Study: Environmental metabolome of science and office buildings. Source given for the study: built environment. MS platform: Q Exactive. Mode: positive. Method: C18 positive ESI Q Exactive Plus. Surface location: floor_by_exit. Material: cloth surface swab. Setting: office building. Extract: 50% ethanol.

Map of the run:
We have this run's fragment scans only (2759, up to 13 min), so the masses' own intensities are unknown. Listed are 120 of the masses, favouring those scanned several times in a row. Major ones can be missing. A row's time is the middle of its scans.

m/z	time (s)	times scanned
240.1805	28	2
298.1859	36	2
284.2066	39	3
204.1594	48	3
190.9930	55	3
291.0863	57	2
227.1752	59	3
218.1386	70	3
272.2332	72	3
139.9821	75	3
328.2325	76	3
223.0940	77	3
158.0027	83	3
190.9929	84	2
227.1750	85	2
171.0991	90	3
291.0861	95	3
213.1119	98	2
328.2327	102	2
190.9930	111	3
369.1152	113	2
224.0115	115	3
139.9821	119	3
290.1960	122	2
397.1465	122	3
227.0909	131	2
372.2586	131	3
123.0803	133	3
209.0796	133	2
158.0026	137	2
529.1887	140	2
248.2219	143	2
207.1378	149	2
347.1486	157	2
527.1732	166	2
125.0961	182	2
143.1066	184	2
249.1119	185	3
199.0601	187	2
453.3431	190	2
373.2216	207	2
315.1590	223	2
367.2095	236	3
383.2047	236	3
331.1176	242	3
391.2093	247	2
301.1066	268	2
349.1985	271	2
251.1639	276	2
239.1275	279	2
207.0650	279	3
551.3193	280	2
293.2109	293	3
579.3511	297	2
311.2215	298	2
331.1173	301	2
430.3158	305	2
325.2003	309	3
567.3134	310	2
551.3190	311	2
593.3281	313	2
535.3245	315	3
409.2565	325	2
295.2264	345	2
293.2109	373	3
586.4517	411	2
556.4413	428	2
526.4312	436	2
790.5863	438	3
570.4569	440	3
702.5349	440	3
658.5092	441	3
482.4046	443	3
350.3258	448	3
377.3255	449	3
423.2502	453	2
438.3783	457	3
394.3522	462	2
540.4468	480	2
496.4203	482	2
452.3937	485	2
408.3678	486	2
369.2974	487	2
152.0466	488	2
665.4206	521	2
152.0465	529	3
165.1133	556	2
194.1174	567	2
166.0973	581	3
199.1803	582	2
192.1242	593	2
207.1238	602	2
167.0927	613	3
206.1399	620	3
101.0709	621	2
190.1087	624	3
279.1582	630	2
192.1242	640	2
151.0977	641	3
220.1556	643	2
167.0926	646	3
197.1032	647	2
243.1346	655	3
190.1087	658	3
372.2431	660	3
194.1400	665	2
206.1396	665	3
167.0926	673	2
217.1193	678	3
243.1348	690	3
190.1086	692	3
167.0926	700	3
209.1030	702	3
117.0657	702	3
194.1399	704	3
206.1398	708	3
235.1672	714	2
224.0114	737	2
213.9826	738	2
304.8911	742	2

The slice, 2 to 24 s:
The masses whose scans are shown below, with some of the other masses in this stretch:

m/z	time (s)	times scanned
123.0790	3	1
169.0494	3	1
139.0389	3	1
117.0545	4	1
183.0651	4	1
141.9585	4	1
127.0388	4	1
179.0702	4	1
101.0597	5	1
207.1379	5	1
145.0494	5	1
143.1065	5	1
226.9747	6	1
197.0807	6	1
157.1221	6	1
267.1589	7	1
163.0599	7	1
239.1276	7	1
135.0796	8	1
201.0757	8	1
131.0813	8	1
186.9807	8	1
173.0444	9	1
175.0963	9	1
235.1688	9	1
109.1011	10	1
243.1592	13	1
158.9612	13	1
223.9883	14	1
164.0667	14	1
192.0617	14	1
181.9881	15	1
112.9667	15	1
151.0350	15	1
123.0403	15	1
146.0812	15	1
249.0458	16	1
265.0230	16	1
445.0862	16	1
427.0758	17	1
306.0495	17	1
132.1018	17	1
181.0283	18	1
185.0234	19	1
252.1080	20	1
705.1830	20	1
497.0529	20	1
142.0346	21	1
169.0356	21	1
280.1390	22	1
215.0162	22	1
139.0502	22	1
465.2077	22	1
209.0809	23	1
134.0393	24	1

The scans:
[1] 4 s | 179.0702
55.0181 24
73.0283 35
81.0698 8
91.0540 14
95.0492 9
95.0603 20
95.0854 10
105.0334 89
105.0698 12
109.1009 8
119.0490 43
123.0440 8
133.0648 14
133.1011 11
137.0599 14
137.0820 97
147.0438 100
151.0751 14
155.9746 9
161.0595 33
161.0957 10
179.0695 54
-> Ion formula C10H11O3+; adduct and structure open. Estimated probability 1.00.
Assigned peaks:
55.0181 = C3H3O+
73.0283 = C3H5O2+
81.0698 = C6H9+
91.0540 = C7H7+
95.0492 = C6H7O+
95.0854 = C7H11+
105.0334 = C7H5O+
105.0698 = C8H9+
119.0490 = C8H7O+
123.0440 = C7H7O2+
133.0648 = C9H9O+
137.0599 = C8H9O2+
147.0438 = C9H7O2+
151.0751 = C9H11O2+
161.0595 = C10H9O2+
179.0695 = precursor

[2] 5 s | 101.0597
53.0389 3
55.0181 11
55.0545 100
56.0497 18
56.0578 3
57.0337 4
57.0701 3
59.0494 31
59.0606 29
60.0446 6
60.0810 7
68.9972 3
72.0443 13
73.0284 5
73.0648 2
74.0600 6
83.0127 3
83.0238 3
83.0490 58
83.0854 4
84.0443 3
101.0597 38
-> C5H9O2+; most likely C5H8O2 as [M+H]+. No structure assigned. Estimated probability 0.92.
Ranked candidates for C5H8O2 [M+H]+:
5-valerolactone, O=C1CCCCO1, p=0.24
pent-2-enoic acid, CCC=CC(=O)O, p=0.11
4-ethyloxetan-2-one, CCC1CC(=O)O1, p=0.03
Cyclobutanecarboxylic acid, O=C(O)C1CCC1, p=0.03
something else, p=0.59
Assigned peaks:
55.0181 = C3H3O+
55.0545 = C4H7+
59.0494 = C3H7O+
73.0284 = C3H5O2+
83.0490 = C5H7O+
101.0597 = precursor

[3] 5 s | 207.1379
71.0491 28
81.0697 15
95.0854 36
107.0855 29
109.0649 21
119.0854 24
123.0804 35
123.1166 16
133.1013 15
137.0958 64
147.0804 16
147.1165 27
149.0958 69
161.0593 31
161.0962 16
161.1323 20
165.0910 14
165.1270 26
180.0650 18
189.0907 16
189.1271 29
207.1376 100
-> Ion formula C13H19O2+; adduct and structure open. Estimated probability 0.99.
Assigned peaks:
71.0491 = C4H7O+
81.0697 = C6H9+
95.0854 = C7H11+
107.0855 = C8H11+
109.0649 = C7H9O+
119.0854 = C9H11+
123.0804 = C8H11O+
123.1166 = C9H15+
133.1013 = C10H13+
137.0958 = C9H13O+
147.0804 = C10H11O+
147.1165 = C11H15+
149.0958 = C10H13O+
161.0962 = C11H13O+
161.1323 = C12H17+
165.0910 = C10H13O2+
165.1270 = C11H17O+
189.1271 = C13H17O+
207.1376 = precursor

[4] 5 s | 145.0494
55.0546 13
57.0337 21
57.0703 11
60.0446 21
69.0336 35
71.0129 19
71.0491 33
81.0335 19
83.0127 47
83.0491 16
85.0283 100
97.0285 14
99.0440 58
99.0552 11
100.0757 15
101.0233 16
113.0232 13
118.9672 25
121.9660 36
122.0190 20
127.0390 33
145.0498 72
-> Ion formula C6H9O4+; adduct and structure open. Estimated probability 1.00.
Assigned peaks:
55.0546 = C4H7+
57.0337 = C3H5O+
57.0703 = C4H9+
69.0336 = C4H5O+
71.0129 = C3H3O2+
71.0491 = C4H7O+
81.0335 = C5H5O+
83.0127 = C4H3O2+
83.0491 = C5H7O+
85.0283 = C4H5O2+
97.0285 = C5H5O2+
99.0440 = C5H7O2+
101.0233 = C4H5O3+
113.0232 = C5H5O3+
127.0390 = C6H7O3+
145.0498 = precursor

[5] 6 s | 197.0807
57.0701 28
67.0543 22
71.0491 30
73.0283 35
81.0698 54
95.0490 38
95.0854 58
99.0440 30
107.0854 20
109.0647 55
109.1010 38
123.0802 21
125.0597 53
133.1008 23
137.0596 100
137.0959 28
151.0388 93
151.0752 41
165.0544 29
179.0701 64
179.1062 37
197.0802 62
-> C10H13O4+; most likely C10H12O4 as [M+H]+. No structure assigned. Estimated probability 0.77.
Assigned peaks:
57.0701 = C4H9+
67.0543 = C5H7+
71.0491 = C4H7O+
73.0283 = C3H5O2+
81.0698 = C6H9+
95.0490 = C6H7O+
95.0854 = C7H11+
99.0440 = C5H7O2+
107.0854 = C8H11+
109.0647 = C7H9O+
109.1010 = C8H13+
123.0802 = C8H11O+
125.0597 = C7H9O2+
137.0596 = C8H9O2+
151.0388 = C8H7O3+
151.0752 = C9H11O2+
165.0544 = C9H9O3+
179.0701 = C10H11O3+
197.0802 = precursor

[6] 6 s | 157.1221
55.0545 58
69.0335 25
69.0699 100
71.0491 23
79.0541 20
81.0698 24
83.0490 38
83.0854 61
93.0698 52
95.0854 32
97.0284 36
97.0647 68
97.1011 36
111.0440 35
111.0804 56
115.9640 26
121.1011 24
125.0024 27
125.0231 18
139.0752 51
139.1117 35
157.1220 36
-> C9H17O2+; most likely C9H16O2 as [M+H]+. No structure assigned. Estimated probability 0.93. Class: Lactones.
Ranked candidates for C9H16O2 [M+H]+:
Hept-trans-2-en-1-yl acetate, CCCCC=CCOC(C)=O, p=0.07
hex-2-en-1-yl propanoate, CCCC=CCOC(=O)CC, p=0.06
Delta-nonalactone, CCCCC1CCCC(=O)O1, p=0.04
Allyl hexanoate, C=CCOC(=O)CCCCC, p=0.03
something else, p=0.80
Assigned peaks:
55.0545 = C4H7+
69.0335 = C4H5O+
69.0699 = C5H9+
71.0491 = C4H7O+
79.0541 = C6H7+
81.0698 = C6H9+
83.0490 = C5H7O+
83.0854 = C6H11+
93.0698 = C7H9+
95.0854 = C7H11+
97.0647 = C6H9O+
97.1011 = C7H13+
111.0804 = C7H11O+
121.1011 = C9H13+
139.1117 = C9H15O+
157.1220 = precursor

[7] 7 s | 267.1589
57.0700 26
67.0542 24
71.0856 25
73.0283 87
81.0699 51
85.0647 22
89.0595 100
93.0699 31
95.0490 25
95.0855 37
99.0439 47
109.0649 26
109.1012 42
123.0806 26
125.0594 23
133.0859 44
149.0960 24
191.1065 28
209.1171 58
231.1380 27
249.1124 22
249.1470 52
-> Ion formula C15H23O4+; adduct and structure open. Estimated probability 0.99.
Assigned peaks:
57.0700 = C4H9+
67.0542 = C5H7+
71.0856 = C5H11+
73.0283 = C3H5O2+
81.0699 = C6H9+
85.0647 = C5H9O+
93.0699 = C7H9+
95.0490 = C6H7O+
95.0855 = C7H11+
99.0439 = C5H7O2+
109.0649 = C7H9O+
109.1012 = C8H13+
123.0806 = C8H11O+
125.0594 = C7H9O2+
149.0960 = C10H13O+
191.1065 = C12H15O2+
209.1171 = C12H17O3+
231.1380 = C15H19O2+

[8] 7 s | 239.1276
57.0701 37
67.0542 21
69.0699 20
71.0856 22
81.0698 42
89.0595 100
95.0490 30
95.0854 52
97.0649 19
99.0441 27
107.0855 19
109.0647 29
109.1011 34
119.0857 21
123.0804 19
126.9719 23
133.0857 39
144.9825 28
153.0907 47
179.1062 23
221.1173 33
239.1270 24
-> C13H19O4+; most likely C13H18O4 as [M+H]+. No structure assigned. Estimated probability 0.92.
Assigned peaks:
57.0701 = C4H9+
67.0542 = C5H7+
69.0699 = C5H9+
71.0856 = C5H11+
81.0698 = C6H9+
89.0595 = C4H9O2+
95.0490 = C6H7O+
95.0854 = C7H11+
97.0649 = C6H9O+
99.0441 = C5H7O2+
107.0855 = C8H11+
109.0647 = C7H9O+
109.1011 = C8H13+
119.0857 = C9H11+
123.0804 = C8H11O+
133.0857 = C6H13O3+
153.0907 = C9H13O2+
179.1062 = C11H15O2+
221.1173 = C13H17O3+
239.1270 = precursor

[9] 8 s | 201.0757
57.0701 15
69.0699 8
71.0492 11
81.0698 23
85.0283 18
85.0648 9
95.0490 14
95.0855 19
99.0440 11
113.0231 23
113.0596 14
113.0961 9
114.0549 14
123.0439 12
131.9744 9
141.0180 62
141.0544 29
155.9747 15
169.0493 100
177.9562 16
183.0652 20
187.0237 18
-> Ion formula C9H13O5+; adduct and structure open. Estimated probability 0.96.
Assigned peaks:
57.0701 = C4H9+
69.0699 = C5H9+
71.0492 = C4H7O+
81.0698 = C6H9+
85.0283 = C4H5O2+
85.0648 = C5H9O+
95.0490 = C6H7O+
95.0855 = C7H11+
99.0440 = C5H7O2+
113.0231 = C5H5O3+
113.0596 = C6H9O2+
113.0961 = C7H13O+
123.0439 = C7H7O2+
141.0180 = C6H5O4+
141.0544 = C7H9O3+
169.0493 = C8H9O4+
183.0652 = C9H11O4+

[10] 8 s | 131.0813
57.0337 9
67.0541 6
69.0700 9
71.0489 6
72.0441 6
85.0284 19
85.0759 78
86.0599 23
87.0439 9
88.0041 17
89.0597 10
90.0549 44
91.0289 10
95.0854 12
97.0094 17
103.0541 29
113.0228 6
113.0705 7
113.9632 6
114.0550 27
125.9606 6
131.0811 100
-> Ion formula C5H11N2O2+; adduct and structure open. Estimated probability 1.00.
Assigned peaks:
57.0337 = C3H5O+
71.0489 = C4H7O+
72.0441 = C3H6NO+
85.0284 = C4H5O2+
85.0759 = C4H9N2+
86.0599 = C4H8NO+
87.0439 = C4H7O2+
89.0597 = C4H9O2+
90.0549 = C3H8NO2+
113.0705 = C5H9N2O+
114.0550 = C5H8NO2+
131.0811 = precursor

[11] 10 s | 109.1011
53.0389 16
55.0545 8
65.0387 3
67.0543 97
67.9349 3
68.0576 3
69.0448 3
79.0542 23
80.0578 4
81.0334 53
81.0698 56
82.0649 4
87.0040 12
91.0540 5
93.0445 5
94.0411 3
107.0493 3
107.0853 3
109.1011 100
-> Ion formula C8H13+; adduct and structure open. Estimated probability 1.00.
Assigned peaks:
53.0389 = C4H5+
55.0545 = C4H7+
67.0543 = C5H7+
79.0542 = C6H7+
81.0698 = C6H9+
109.1011 = precursor

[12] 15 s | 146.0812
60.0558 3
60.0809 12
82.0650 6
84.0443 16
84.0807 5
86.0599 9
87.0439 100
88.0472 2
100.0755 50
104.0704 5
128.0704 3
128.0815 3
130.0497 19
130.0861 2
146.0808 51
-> C6H12NO3+; most likely C6H11NO3 as [M+H]+. No structure assigned. Estimated probability 0.95. Class: Carboxylic acids and derivatives.
Ranked candidates for C6H11NO3 [M+H]+:
CN1CC(O)CC1C(=O)O, p=0.11
O=C(O)C1CCC(O)CN1, p=0.03
something else, p=0.86
Assigned peaks:
60.0809 = C3H10N+
82.0650 = C5H8N+
84.0443 = C4H6NO+
84.0807 = C5H10N+
86.0599 = C4H8NO+
87.0439 = C4H7O2+
100.0755 = C5H10NO+
104.0704 = C4H10NO2+
130.0497 = C5H8NO3+
146.0808 = precursor

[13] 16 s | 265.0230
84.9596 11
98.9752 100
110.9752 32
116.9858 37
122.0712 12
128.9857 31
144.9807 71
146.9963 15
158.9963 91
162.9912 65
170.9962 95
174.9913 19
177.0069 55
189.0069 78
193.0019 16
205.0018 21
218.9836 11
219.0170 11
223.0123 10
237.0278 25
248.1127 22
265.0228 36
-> Probably not a sample metabolite as such: calcium adduct ion, CaC7H13O8+. Estimated probability 0.97.

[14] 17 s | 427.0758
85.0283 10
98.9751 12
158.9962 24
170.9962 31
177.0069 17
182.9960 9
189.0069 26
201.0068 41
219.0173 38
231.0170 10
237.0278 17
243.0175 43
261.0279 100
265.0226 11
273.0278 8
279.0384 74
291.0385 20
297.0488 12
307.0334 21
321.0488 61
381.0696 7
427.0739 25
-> Losses from the precursor: C6H10O5 to 265.0226. Fragments with one fitting formula: 85.0283 C4H5O2+. Formula: undetermined. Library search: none.

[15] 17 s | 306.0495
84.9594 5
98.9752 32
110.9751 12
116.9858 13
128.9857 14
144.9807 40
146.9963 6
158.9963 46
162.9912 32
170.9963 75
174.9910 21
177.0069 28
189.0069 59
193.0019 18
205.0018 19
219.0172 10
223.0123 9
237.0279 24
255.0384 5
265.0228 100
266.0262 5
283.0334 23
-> Likely metal adduct ion. Estimated probability 0.81.

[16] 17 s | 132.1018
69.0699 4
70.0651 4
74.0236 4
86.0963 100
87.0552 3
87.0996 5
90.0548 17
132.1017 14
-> Tentatively Leucine, CC(C)CC(N)C(=O)O or a related isomer (C6H13NO2, [M+H]+). Estimated probability 0.55. Class: Carboxylic acids and derivatives.
Assigned peaks:
69.0699 = C5H9+
86.0963 = C5H12N+
90.0548 = C3H8NO2+
132.1017 = precursor

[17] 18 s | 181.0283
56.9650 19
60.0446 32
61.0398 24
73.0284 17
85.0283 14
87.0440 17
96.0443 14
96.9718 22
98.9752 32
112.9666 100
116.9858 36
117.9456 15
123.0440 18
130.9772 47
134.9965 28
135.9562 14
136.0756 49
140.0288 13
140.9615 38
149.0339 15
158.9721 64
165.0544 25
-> Losses from the precursor: C5H8 to 112.9666. Fragments with one fitting formula: 87.0440 C4H7O2+, 85.0283 C4H5O2+, 73.0284 C3H5O2+, 60.0446 C2H6NO+. Formula: undetermined. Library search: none.

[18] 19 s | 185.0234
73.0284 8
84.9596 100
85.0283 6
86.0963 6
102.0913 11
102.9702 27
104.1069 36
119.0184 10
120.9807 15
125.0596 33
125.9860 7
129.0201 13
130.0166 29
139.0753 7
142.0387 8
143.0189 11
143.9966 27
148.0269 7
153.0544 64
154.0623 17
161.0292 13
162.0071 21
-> Probably not a sample metabolite as such: calcium adduct ion, CaC5H9N2O3+. A better scan would help confirm this. Estimated probability 0.71.

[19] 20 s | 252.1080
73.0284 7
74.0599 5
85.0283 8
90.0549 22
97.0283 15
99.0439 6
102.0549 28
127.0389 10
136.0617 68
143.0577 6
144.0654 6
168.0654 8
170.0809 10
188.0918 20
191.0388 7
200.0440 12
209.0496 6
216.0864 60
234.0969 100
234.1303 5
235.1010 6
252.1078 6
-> Ion formula C9H18NO7+; adduct and structure open. This ion alone may not settle the call. Estimated probability 0.96.
Assigned peaks:
73.0284 = C3H5O2+
74.0599 = C3H8NO+
85.0283 = C4H5O2+
90.0549 = C3H8NO2+
97.0283 = C5H5O2+
99.0439 = C5H7O2+
102.0549 = C4H8NO2+
127.0389 = C6H7O3+
144.0654 = C6H10NO3+
168.0654 = C8H10NO3+
170.0809 = C8H12NO3+
188.0918 = C8H14NO4+
216.0864 = C9H14NO5+
234.0969 = C9H16NO6+
252.1078 = precursor

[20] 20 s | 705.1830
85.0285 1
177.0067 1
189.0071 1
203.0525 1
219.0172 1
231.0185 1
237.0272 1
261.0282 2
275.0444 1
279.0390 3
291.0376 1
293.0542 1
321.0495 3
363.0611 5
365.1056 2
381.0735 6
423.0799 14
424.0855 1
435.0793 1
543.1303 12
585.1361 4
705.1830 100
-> Ion formula probably C27H38NaO20+. A better scan would help confirm this.

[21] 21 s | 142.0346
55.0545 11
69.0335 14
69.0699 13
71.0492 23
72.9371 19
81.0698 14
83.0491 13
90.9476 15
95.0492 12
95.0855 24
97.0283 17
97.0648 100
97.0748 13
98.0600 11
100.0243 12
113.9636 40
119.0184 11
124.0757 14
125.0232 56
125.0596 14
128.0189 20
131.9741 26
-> Losses from the precursor: C2H2O to 100.0243. Formula: undetermined. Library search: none.

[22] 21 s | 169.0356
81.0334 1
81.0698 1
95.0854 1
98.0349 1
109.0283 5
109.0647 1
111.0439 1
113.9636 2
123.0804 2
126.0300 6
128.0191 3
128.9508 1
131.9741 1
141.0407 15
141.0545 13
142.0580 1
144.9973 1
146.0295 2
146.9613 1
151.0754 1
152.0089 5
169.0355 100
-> [M+H]+ of C5H4N4O3; best candidate, uncertain: Uric acid, O=c1[nH]c(=O)c2[nH]c(O)nc2[nH]1. Estimated probability 0.58. Class: Imidazopyrimidines.
Ranked candidates for C5H4N4O3 [M+H]+:
Uric acid, O=c1[nH]c(=O)c2[nH]c(O)nc2[nH]1, p=0.58
something else, p=0.42
Assigned peaks:
98.0349 = C3H4N3O+
126.0300 = C4H4N3O2+
141.0407 = C4H5N4O2+
169.0355 = precursor

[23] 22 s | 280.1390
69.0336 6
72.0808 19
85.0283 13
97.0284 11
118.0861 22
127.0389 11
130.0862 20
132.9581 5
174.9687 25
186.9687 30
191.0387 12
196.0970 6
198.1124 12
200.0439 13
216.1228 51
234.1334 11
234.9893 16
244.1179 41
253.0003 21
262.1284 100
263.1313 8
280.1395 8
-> C11H22NO7+; most likely C11H21NO7 as [M+H]+. No structure assigned. Estimated probability 0.95. Class: Carboxylic acids and derivatives.
Ranked candidates for C11H21NO7 [M+H]+:
N-(1-Deoxy-1-fructosyl)valine, CC(C)C(NCC1(O)OC(CO)C(O)C1O)C(=O)O, p=0.15
CC(C)C(NCC(=O)C(O)C(O)C(O)CO)C(=O)O, p=0.08
N-(1-deoxy-fructopyranos-1-yl)-valine betaine, CC(C)C(NCC1(O)OCC(O)C(O)C1O)C(=O)O, p=0.07
something else, p=0.70
Assigned peaks:
69.0336 = C4H5O+
72.0808 = C4H10N+
85.0283 = C4H5O2+
97.0284 = C5H5O2+
118.0861 = C5H12NO2+
127.0389 = C6H7O3+
130.0862 = C6H12NO2+
196.0970 = C10H14NO3+
198.1124 = C10H16NO3+
216.1228 = C10H18NO4+
234.1334 = C10H20NO5+
244.1179 = C11H18NO5+
262.1284 = C11H20NO6+
280.1395 = precursor

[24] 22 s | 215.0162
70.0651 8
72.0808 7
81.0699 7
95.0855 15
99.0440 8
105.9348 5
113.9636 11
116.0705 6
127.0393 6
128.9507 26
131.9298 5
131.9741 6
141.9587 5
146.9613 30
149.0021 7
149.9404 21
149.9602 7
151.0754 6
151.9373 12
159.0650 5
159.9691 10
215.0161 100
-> Likely inorganic or metal-containing ion. Estimated probability 0.80.

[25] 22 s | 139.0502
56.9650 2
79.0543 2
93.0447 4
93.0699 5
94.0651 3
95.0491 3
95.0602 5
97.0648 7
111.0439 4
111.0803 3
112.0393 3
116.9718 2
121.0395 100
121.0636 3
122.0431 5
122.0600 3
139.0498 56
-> [M+H]+ of C6H6N2O2; best candidate, uncertain: Urocanic acid, O=C(O)C=Cc1cnc[nH]1. Estimated probability 0.64.
Ranked candidates for C6H6N2O2 [M+H]+:
Urocanic acid, O=C(O)C=Cc1cnc[nH]1, p=0.64
something else, p=0.36
Assigned peaks:
95.0602 = C5H7N2+
121.0395 = C6H5N2O+
139.0498 = precursor

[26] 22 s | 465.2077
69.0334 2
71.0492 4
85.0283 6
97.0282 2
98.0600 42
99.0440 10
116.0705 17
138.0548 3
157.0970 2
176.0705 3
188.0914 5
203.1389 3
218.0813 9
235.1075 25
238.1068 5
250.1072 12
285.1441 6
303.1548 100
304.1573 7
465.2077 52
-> Tentatively COC1=C(NC(CCC(N)=O)COC2OC(CO)C(O)C(O)C2O)CC(O)(CO)CC1=O or a related isomer (C19H32N2O11, [M+H]+). Estimated probability 0.52.
Ranked candidates for C19H32N2O11 [M+H]+:
COC1=C(NC(CCC(N)=O)COC2OC(CO)C(O)C(O)C2O)CC(O)(CO)CC1=O, p=0.26
COC1=C(NC(CCC(N)=O)COC2C(CO)OC(O)C(O)C2O)CC(O)(CO)CC1=O, p=0.13
something else, p=0.61
Assigned peaks:
85.0283 = C4H5O2+
98.0600 = C5H8NO+
99.0440 = C5H7O2+
116.0705 = C5H10NO2+
188.0914 = C8H14NO4+
218.0813 = C12H12NO3+
235.1075 = C12H15N2O3+
238.1068 = C12H16NO4+
250.1072 = C13H16NO4+
285.1441 = C13H21N2O5+
303.1548 = C13H23N2O6+
465.2077 = precursor

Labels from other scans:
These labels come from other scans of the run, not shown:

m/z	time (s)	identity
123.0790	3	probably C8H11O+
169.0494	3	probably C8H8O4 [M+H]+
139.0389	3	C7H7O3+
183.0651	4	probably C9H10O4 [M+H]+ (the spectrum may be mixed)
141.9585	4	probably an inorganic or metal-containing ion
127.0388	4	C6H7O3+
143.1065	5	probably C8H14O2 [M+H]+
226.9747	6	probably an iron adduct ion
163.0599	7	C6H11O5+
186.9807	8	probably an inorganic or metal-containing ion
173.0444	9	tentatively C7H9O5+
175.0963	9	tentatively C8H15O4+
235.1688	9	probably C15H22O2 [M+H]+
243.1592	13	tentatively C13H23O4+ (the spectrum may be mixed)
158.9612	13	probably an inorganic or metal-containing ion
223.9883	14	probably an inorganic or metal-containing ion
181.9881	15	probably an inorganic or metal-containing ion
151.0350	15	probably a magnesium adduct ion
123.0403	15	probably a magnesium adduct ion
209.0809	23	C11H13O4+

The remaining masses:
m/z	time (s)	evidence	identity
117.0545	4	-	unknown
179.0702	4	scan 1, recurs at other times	C10H11O3+ (perhaps background, or a peak's tail)
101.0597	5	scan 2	probably C5H8O2 [M+H]+
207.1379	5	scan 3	C13H19O2+
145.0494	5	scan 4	C6H9O4+
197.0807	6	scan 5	probably C10H12O4 [M+H]+
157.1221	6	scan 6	probably C9H16O2 [M+H]+
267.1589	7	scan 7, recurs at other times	C15H23O4+ (perhaps background, or a peak's tail)
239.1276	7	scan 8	probably C13H18O4 [M+H]+
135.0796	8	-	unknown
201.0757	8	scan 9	C9H13O5+
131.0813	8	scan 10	C5H11N2O2+
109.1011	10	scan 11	C8H13+
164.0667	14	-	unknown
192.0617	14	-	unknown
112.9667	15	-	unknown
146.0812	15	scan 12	probably C6H11NO3 [M+H]+
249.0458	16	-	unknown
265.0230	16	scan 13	probably a calcium adduct ion
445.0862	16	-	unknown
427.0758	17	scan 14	unknown
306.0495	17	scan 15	probably a metal adduct ion
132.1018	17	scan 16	tentatively Leucine or an isomer, C6H13NO2 [M+H]+
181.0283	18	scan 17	unknown
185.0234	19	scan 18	probably a calcium adduct ion
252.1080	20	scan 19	probably C9H18NO7+
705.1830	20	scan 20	tentatively C27H38NaO20+
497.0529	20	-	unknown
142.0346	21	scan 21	unknown
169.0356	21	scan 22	tentatively Uric acid, C5H4N4O3 [M+H]+
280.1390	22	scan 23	probably C11H21NO7 [M+H]+
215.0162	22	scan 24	probably an inorganic or metal-containing ion
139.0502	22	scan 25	tentatively Urocanic acid, C6H6N2O2 [M+H]+
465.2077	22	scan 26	tentatively COC1=C(NC(CCC(N)=O)COC2OC(CO)C(O)C(O)C2O)CC(O)(CO)CC1=O or an isomer, C19H32N2O11 [M+H]+
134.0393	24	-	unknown